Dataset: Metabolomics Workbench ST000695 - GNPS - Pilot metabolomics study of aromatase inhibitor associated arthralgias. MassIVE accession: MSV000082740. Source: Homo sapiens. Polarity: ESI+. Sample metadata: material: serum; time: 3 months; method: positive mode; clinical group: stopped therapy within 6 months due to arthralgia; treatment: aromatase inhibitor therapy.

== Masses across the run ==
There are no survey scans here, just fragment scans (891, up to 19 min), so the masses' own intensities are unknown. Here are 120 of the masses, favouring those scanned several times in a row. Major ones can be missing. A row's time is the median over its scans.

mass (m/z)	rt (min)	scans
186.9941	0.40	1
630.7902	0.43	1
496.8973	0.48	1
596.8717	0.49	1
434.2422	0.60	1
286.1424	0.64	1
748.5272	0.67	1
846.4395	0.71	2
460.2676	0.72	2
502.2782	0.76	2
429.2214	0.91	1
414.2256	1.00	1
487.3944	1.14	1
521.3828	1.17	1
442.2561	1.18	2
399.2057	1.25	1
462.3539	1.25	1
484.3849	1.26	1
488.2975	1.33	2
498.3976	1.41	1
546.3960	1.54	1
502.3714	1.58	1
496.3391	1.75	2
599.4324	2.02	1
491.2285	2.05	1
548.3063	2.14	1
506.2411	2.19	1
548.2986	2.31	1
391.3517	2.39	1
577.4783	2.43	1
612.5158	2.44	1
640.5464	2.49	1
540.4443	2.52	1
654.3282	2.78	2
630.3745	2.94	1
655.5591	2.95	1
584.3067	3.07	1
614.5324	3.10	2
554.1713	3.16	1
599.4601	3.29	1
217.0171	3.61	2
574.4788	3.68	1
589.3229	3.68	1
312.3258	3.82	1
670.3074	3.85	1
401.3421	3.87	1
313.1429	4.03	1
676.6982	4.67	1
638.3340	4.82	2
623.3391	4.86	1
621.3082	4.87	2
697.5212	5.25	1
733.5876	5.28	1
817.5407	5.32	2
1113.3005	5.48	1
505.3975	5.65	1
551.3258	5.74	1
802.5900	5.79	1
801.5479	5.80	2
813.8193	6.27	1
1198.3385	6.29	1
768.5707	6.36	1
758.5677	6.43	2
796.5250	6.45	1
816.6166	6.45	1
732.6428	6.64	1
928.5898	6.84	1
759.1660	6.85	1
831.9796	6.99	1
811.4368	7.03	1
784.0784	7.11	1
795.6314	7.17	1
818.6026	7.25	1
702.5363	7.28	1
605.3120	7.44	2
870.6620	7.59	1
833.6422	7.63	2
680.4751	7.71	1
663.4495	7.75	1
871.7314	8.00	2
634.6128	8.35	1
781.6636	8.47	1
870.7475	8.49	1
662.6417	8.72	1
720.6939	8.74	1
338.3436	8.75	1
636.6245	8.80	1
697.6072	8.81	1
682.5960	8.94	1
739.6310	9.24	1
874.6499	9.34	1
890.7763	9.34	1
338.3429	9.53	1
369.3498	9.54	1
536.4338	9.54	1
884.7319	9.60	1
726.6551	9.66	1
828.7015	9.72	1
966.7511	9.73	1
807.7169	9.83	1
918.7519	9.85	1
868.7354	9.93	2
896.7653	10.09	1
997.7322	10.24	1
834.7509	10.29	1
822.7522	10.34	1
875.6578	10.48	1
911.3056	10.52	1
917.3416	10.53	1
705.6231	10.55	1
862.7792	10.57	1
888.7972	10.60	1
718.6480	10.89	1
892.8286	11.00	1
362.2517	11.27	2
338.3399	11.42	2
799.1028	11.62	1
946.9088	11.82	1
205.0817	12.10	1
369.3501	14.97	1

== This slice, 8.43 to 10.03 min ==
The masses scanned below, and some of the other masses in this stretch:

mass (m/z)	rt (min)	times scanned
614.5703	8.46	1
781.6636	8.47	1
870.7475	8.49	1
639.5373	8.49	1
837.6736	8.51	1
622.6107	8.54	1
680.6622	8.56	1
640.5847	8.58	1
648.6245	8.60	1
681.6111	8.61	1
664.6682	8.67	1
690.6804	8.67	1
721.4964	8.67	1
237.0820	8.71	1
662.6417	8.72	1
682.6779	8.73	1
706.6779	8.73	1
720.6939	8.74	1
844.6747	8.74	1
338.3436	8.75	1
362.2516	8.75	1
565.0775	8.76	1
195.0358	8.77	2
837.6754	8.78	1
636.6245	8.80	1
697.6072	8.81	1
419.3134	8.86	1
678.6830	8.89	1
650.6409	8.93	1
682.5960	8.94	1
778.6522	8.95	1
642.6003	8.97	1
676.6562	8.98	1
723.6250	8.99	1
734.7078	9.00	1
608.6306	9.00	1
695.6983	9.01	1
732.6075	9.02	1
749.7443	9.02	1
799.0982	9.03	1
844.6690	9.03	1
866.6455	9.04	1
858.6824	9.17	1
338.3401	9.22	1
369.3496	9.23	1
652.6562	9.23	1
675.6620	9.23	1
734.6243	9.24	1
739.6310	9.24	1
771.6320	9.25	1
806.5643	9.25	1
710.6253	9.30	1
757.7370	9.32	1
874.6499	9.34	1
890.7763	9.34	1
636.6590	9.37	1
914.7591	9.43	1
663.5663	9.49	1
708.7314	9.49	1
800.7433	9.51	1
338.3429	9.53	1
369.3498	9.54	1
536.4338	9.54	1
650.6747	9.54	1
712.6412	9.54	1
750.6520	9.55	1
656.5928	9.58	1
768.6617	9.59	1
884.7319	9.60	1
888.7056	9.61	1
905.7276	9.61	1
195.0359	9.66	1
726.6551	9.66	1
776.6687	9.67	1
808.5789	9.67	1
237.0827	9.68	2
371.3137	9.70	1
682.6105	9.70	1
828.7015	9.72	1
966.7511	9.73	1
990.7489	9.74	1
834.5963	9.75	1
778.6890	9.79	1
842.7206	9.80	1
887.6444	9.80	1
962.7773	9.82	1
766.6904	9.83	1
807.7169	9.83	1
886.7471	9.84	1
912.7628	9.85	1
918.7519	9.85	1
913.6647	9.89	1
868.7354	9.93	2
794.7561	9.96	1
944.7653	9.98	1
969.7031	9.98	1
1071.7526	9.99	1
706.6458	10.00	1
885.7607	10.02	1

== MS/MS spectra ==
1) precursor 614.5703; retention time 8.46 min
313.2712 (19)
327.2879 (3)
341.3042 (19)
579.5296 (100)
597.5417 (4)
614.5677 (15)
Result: The ion is C37H76NO5+. This scan alone may not settle the call.

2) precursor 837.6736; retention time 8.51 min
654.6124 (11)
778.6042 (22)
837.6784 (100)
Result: The ion is C47H95N2NaO6P+. This scan alone may not settle the call.

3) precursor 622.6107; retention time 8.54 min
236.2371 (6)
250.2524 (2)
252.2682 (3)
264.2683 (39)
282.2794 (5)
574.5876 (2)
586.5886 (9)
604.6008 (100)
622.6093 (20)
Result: [M+H]+ of Cer 18:1;O2/22:0, C40H79NO3 (rule-based lipid annotation). Double-bond positions are not determined.
Assigned peaks:
- m/z 622.6093 C40H80NO3+ precursor
- m/z 604.6008 C40H78NO2+ loss of H2O
- m/z 282.2794 C18H36NO+
- m/z 264.2683 C18H34N+
- m/z 236.2371 C16H30N+

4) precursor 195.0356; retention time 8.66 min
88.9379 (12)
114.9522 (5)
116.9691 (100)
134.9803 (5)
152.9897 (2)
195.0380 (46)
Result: Likely inorganic or metal-containing ion.

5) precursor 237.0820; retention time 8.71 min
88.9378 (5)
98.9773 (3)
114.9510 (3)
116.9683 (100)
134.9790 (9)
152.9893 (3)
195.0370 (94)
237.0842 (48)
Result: Likely inorganic or metal-containing ion.

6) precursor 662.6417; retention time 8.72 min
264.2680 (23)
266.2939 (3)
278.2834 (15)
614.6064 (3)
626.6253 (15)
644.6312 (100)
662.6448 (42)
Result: Tentatively the lipid Cer 43:2;O2 (C43H83NO3, [M+H]+).
Assigned peaks:
- m/z 662.6448 C43H84NO3+ precursor
- m/z 644.6312 C43H82NO2+ loss of H2O
- m/z 626.6253 C43H80NO+ loss of 2 H2O
- m/z 278.2834 C19H36N+
- m/z 264.2680 C18H34N+

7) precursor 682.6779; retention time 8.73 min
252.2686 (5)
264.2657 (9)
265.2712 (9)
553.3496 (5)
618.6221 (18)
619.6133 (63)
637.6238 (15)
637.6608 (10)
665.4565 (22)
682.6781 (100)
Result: Losses from the precursor: CH3NO to 637.6608, C2H7N to 637.6238.

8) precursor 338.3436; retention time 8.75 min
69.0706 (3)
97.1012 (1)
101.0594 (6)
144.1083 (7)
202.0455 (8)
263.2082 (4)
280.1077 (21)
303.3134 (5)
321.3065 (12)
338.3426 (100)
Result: Fragments with one fitting formula: 97.1012 C7H13+, 69.0706 C5H9+.

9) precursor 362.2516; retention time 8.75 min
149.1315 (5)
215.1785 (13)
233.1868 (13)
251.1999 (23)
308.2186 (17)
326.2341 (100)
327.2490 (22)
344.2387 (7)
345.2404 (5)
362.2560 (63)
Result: Ion C18H36NO6+, likely [M+H]+ of C18H35NO6; structure open.
Assigned peaks:
- m/z 362.2560 C18H36NO6+ precursor
- m/z 326.2341 C18H32NO4+ loss of 2 H2O
- m/z 251.1999 C16H27O2+
- m/z 215.1785 C16H23+
Chance of each structure for C18H35NO6 [M+H]+:
- O=C(O)CNC(=O)CCCCCCCC(O)C(O)CCCCCCO (in silico), p=0.17
- not listed, p=0.83

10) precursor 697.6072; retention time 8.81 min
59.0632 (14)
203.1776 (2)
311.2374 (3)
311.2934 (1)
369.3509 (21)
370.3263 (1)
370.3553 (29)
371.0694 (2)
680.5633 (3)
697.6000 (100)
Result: Likely inorganic or metal-containing ion. This scan alone may not settle the call.

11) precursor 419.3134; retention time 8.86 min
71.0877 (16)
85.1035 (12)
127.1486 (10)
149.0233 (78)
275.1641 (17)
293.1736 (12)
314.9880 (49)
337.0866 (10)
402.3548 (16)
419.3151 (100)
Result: [M+H]+ of C26H42O4; probably Diisononyl phthalate, CC(C)CCCCCCOC(=O)c1ccccc1C(=O)OCCCCCCC(C)C or a near isomer.
Assigned peaks:
- m/z 419.3151 C26H43O4+ precursor
- m/z 293.1736 C17H25O4+
- m/z 275.1641 C17H23O3+
- m/z 149.0233 C8H5O3+
- m/z 127.1486 C9H19+
Chance of each structure for C26H42O4 [M+H]+:
- Diisononyl phthalate, CC(C)CCCCCCOC(=O)c1ccccc1C(=O)OCCCCCCC(C)C, p=0.26
- Bis(3,5,5-trimethylhexyl) phthalate, CC(CCOC(=O)c1ccccc1C(=O)OCCC(C)CC(C)(C)C)CC(C)(C)C, p=0.07
- Dinonyl phthalate, CCCCCCCCCOC(=O)c1ccccc1C(=O)OCCCCCCCCC, p=0.04
- not listed, p=0.63

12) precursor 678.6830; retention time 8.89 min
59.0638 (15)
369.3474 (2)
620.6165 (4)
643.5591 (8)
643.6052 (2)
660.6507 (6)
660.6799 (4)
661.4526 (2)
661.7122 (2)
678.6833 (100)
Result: Likely inorganic or metal-containing ion. This scan alone may not settle the call.

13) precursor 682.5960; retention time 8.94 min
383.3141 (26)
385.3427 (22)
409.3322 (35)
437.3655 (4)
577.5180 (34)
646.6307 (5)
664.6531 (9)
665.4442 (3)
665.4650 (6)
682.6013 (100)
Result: Ion C41H80NO6+, likely [M+NH4]+ of C41H76O6; structure open. Class: Glycerolipids. This scan alone may not settle the call.
Assigned peaks:
- m/z 682.6013 C41H80NO6+ precursor
- m/z 577.5180 C37H69O4+
- m/z 437.3655 C27H49O4+
- m/z 409.3322 C25H45O4+
- m/z 383.3141 C23H43O4+

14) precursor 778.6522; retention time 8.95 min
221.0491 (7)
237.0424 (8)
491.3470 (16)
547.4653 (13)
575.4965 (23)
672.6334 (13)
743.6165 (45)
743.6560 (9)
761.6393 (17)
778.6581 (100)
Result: Ion formula probably C47H88NO7+. This spectrum alone may not be enough to confirm it.

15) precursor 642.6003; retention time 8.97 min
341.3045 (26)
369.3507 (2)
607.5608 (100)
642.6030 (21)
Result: The ion is C39H80NO5+. This scan alone may not settle the call.

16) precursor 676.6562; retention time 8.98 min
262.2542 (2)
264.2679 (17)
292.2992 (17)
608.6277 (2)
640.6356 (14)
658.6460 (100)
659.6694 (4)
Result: The ion is C44H86NO3+. This scan alone may not settle the call.

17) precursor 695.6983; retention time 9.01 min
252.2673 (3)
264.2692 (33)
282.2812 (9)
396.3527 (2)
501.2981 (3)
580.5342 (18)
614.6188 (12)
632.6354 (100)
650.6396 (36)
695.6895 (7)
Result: Ion formula probably C44H91N2O3+.
Assigned peaks:
- m/z 632.6354 C42H82NO2+
- m/z 282.2812 C18H36NO+
- m/z 264.2692 C18H34N+

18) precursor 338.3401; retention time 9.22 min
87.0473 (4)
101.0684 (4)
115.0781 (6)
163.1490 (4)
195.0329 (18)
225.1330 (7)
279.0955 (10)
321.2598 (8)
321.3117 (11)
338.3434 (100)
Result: Ion formula probably C22H44NO+. This scan alone may not settle the call.

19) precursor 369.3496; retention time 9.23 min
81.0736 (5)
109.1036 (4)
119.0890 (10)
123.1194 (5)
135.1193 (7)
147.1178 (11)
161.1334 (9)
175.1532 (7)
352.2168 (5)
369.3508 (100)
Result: The ion is C27H45+.

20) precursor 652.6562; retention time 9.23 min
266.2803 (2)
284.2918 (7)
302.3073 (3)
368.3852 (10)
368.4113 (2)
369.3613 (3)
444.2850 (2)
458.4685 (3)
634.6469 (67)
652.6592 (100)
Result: Ion C42H86NO3+, likely [M+H]+ of C42H85NO3; structure open. This scan alone may not settle the call.
Assigned peaks:
- m/z 652.6592 C42H86NO3+ precursor
- m/z 634.6469 C42H84NO2+ loss of H2O
- m/z 302.3073 C18H40NO2+

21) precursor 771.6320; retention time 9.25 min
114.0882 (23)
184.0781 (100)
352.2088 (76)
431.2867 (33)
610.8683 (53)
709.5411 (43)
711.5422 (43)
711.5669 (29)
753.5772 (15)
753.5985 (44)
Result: Ion formula probably C44H88N2O6P+.

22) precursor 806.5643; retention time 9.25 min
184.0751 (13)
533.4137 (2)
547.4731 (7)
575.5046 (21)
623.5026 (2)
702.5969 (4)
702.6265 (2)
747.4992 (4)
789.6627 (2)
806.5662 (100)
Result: Tentatively the lipid PC 38:6 (C46H80NO8P, [M+H]+).
Assigned peaks:
- m/z 806.5662 C46H81NO8P+ precursor
- m/z 747.4992 C43H72O8P+ loss of C3H9N
- m/z 575.5046 C37H67O4+
- m/z 547.4731 C35H63O4+
- m/z 533.4137 C33H58O3P+
- m/z 184.0751 C12H10NO+

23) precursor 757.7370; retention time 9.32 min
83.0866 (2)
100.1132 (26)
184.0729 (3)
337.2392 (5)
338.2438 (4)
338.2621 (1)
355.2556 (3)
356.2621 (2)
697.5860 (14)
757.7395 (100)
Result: Fragments with one fitting formula: 100.1132 C6H14N+, 83.0866 C6H11+.

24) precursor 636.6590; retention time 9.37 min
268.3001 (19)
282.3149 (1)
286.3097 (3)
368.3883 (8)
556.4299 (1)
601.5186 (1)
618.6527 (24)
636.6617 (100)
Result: [M+H]+ of C42H85NO2; a weak lead is N-[(2S,3R)-3-hydroxyoctadecan-2-yl]tetracosanamide, CCCCCCCCCCCCCCCCCCCCCCCC(=O)NC(C)C(O)CCCCCCCCCCCCCCC or something close to it.
Assigned peaks:
- m/z 636.6617 C42H86NO2+ precursor
- m/z 618.6527 C42H84NO+ loss of H2O
- m/z 368.3883 C24H50NO+
- m/z 286.3097 C18H40NO+
- m/z 282.3149 C19H40N+
- m/z 268.3001 C18H38N+

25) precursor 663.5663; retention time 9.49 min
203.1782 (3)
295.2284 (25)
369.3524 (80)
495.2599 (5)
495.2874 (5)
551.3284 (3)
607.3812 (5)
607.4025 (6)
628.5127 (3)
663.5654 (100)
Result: Formula candidates: C40H75N2O5+, score 0.08.

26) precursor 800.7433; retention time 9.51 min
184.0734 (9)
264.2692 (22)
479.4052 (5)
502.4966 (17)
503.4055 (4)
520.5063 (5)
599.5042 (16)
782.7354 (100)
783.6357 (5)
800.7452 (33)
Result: Ion C52H98NO4+, likely [M+H]+ of C52H97NO4; structure open.
Assigned peaks:
- m/z 800.7452 C52H98NO4+ precursor
- m/z 782.7354 C52H96NO3+ loss of H2O
- m/z 520.5063 C34H66NO2+
- m/z 502.4966 C34H64NO+
- m/z 264.2692 C18H34N+
Chance of each structure for C52H97NO4 [M+H]+:
- CCCCCC=CCC=CCCCCCCCC(=O)OCC(NC(=O)CCCCCCCCCCCCCCC)C(O)C=CCCCCCCCCCCCCC (in silico), p=0.18
- not listed, p=0.82

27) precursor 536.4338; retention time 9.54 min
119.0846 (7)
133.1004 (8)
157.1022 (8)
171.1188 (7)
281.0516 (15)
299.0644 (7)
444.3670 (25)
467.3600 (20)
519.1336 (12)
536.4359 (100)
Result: Fragments with one fitting formula: 157.1022 C12H13+.

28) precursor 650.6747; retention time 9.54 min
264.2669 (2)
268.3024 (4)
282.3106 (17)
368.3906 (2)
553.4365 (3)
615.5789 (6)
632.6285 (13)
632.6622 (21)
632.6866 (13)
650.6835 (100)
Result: Ion formula probably C43H88NO2+. This scan alone may not settle the call.

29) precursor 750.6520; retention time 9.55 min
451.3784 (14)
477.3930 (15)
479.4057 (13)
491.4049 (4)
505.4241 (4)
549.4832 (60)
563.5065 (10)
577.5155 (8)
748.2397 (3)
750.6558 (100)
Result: Ion formula probably C46H88NO6+. This scan alone may not settle the call.

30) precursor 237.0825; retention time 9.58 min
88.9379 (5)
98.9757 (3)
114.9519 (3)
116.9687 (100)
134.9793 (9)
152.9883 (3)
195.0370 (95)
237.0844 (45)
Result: Likely inorganic or metal-containing ion.

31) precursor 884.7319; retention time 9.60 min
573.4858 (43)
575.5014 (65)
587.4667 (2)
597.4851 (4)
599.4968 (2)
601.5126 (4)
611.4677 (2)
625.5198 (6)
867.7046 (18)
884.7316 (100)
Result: Ion formula probably C55H98NO7+.
Assigned peaks:
- m/z 884.7316 C55H98NO7+ precursor
- m/z 867.7046 C55H95O7+ loss of NH3
- m/z 625.5198 C41H69O4+
- m/z 597.4851 C39H65O4+
- m/z 575.5014 C37H67O4+
- m/z 573.4858 C37H65O4+

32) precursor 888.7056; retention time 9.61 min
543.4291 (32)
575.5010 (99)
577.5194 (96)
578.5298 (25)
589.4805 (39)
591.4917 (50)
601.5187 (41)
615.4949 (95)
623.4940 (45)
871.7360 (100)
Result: The ion is C57H94NO6+. Class: Glycerolipids.
Assigned peaks:
- m/z 623.4940 C40H65NO4+•
- m/z 601.5187 C39H69O4+
- m/z 589.4805 C37H65O5+
- m/z 578.5298 C40H68NO+
- m/z 577.5194 C37H69O4+
- m/z 575.5010 C37H67O4+
- m/z 543.4291 C34H57NO4+•

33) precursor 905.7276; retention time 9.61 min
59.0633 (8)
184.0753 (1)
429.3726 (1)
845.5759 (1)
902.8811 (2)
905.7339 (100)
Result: Ion formula probably C57H97N2O6+. Another ion of the same compound would help confirm this.

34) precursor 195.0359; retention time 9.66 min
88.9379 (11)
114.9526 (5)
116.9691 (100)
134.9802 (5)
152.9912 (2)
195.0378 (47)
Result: Likely inorganic or metal-containing ion.

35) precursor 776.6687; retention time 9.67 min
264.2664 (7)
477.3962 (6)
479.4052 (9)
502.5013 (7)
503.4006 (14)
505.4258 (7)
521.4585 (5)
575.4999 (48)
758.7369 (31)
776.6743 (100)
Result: Ion formula probably C48H90NO6+. This scan alone may not settle the call.

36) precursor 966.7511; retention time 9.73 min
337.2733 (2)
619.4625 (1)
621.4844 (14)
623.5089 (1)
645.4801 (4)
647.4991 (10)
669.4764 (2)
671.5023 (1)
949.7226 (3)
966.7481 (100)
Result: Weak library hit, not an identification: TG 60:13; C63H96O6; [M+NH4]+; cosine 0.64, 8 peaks. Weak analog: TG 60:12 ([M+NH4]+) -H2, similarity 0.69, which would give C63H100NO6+.

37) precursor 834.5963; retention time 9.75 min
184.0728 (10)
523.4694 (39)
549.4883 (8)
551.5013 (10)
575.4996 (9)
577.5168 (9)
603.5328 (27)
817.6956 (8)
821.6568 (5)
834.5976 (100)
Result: Ion formula probably C48H85NO8P+.
Assigned peaks:
- m/z 834.5976 C48H85NO8P+ precursor
- m/z 603.5328 C39H71O4+
- m/z 577.5168 C37H69O4+
- m/z 551.5013 C35H67O4+
- m/z 549.4883 C35H65O4+
- m/z 523.4694 C33H63O4+
- m/z 184.0728 C5H15NO4P+

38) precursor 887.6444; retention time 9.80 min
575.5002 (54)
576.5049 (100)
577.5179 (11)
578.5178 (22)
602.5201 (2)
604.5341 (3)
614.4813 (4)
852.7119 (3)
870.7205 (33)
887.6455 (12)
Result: Ion formula probably C55H92KO6+.
Assigned peaks:
- m/z 887.6455 C55H92KO6+ precursor
- m/z 578.5178 C39H71K+•
- m/z 577.5179 C37H69O4+
- m/z 576.5049 C39H69K+•

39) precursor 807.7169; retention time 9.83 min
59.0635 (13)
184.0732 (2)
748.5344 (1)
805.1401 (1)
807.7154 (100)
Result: Ion formula probably C49H95N2O6+. Another ion of the same compound would help confirm this.

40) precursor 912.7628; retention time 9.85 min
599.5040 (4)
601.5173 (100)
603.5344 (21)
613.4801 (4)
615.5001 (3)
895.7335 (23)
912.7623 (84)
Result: Ion formula probably C57H102NO7+.
Assigned peaks:
- m/z 912.7623 C57H102NO7+ precursor
- m/z 613.4801 C39H65O5+
- m/z 603.5344 C39H71O4+
- m/z 601.5173 C39H69O4+

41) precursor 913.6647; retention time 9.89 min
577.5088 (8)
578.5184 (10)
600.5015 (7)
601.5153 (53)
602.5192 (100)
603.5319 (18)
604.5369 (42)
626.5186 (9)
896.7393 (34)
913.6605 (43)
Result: Ion formula probably C57H94KO6+.
Assigned peaks:
- m/z 913.6605 C57H94KO6+ precursor
- m/z 604.5369 C41H73K+•
- m/z 602.5192 C41H71K+•
- m/z 601.5153 C41H70K+
- m/z 577.5088 C39H70K+

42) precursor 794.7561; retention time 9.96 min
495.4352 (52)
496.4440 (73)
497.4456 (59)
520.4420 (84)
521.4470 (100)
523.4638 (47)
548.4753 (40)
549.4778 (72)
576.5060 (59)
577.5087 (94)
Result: Ion formula probably C50H100NO5+.

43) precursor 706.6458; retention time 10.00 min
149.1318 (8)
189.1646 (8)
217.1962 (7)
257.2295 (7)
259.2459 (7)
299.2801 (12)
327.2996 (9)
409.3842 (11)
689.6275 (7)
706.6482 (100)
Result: Losses from the precursor: NH3 to 689.6275.

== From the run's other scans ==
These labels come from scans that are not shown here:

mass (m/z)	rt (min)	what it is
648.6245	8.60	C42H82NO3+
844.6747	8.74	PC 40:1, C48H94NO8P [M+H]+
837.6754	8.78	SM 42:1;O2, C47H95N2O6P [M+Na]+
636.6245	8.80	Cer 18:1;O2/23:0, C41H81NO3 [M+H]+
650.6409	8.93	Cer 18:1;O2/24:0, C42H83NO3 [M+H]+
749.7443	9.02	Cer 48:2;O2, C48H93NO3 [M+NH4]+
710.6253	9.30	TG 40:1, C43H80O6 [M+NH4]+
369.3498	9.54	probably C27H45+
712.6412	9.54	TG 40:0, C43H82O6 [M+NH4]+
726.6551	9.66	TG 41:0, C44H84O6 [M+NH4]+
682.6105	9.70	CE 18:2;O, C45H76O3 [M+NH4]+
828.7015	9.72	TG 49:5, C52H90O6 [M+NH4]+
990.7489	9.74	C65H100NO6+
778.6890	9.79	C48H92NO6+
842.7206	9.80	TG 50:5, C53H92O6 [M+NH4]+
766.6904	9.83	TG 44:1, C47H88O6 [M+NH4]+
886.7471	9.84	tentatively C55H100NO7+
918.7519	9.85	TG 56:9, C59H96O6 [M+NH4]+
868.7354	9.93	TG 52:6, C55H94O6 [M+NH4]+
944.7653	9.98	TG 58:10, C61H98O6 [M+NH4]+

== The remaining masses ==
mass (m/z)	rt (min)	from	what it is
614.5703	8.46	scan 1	probably C37H76NO5+
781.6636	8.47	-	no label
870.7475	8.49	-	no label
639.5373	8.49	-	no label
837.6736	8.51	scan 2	probably C47H95N2NaO6P+
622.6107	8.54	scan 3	Cer 18:1;O2/22:0, C40H79NO3 [M+H]+
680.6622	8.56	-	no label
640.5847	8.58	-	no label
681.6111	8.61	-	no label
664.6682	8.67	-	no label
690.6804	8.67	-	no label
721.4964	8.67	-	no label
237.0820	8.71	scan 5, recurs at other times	probably an inorganic or metal-containing ion (perhaps background, or a peak's tail)
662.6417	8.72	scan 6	tentatively Cer 43:2;O2, C43H83NO3 [M+H]+
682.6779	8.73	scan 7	no label
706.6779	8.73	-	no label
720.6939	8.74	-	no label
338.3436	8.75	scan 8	no label
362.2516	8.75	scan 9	probably C18H35NO6 [M+H]+
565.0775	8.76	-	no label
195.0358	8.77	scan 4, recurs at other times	probably an inorganic or metal-containing ion (perhaps background, or a peak's tail)
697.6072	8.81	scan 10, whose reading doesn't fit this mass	no label
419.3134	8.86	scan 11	likely Diisononyl phthalate or an isomer, C26H42O4 [M+H]+, usually a lab contaminant
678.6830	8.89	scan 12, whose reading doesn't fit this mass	no label
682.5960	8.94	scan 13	probably C41H76O6 [M+NH4]+
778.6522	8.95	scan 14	tentatively C47H88NO7+
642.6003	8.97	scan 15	probably C39H80NO5+
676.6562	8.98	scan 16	probably C44H86NO3+
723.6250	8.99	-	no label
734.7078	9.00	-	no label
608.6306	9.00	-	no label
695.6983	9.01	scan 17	tentatively C44H91N2O3+
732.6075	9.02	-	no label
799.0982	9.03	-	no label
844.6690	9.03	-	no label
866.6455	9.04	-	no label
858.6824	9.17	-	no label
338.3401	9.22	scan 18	tentatively C22H44NO+
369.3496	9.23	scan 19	probably C27H45+
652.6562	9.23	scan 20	probably C42H85NO3 [M+H]+
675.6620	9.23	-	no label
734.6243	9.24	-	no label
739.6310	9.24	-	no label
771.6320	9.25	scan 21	tentatively C44H88N2O6P+
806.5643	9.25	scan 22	tentatively PC 38:6, C46H80NO8P [M+H]+
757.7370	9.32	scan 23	no label
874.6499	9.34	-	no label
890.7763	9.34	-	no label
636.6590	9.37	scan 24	tentatively N-[(2S,3R)-3-hydroxyoctadecan-2-yl]tetracosanamide or an isomer, C42H85NO2 [M+H]+
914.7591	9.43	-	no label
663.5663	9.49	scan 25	no label
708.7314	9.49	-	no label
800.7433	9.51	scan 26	probably C52H97NO4 [M+H]+
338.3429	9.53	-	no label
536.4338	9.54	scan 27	no label
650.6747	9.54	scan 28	tentatively C43H88NO2+
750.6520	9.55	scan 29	tentatively C46H88NO6+
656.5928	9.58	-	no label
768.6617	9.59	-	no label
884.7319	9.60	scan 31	tentatively C55H98NO7+
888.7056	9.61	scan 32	C57H94NO6+
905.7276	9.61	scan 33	tentatively C57H97N2O6+
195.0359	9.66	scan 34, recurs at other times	probably an inorganic or metal-containing ion (perhaps background, or a peak's tail)
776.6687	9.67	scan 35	tentatively C48H90NO6+
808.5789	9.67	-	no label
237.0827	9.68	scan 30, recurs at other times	probably an inorganic or metal-containing ion (perhaps background, or a peak's tail)
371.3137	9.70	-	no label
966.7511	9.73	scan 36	no label
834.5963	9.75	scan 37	tentatively C48H85NO8P+
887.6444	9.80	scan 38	tentatively C55H92KO6+
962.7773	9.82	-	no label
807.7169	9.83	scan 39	tentatively C49H95N2O6+
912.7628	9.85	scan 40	tentatively C57H102NO7+
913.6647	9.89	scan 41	tentatively C57H94KO6+
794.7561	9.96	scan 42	tentatively C50H100NO5+
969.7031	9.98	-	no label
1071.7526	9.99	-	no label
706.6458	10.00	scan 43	no label
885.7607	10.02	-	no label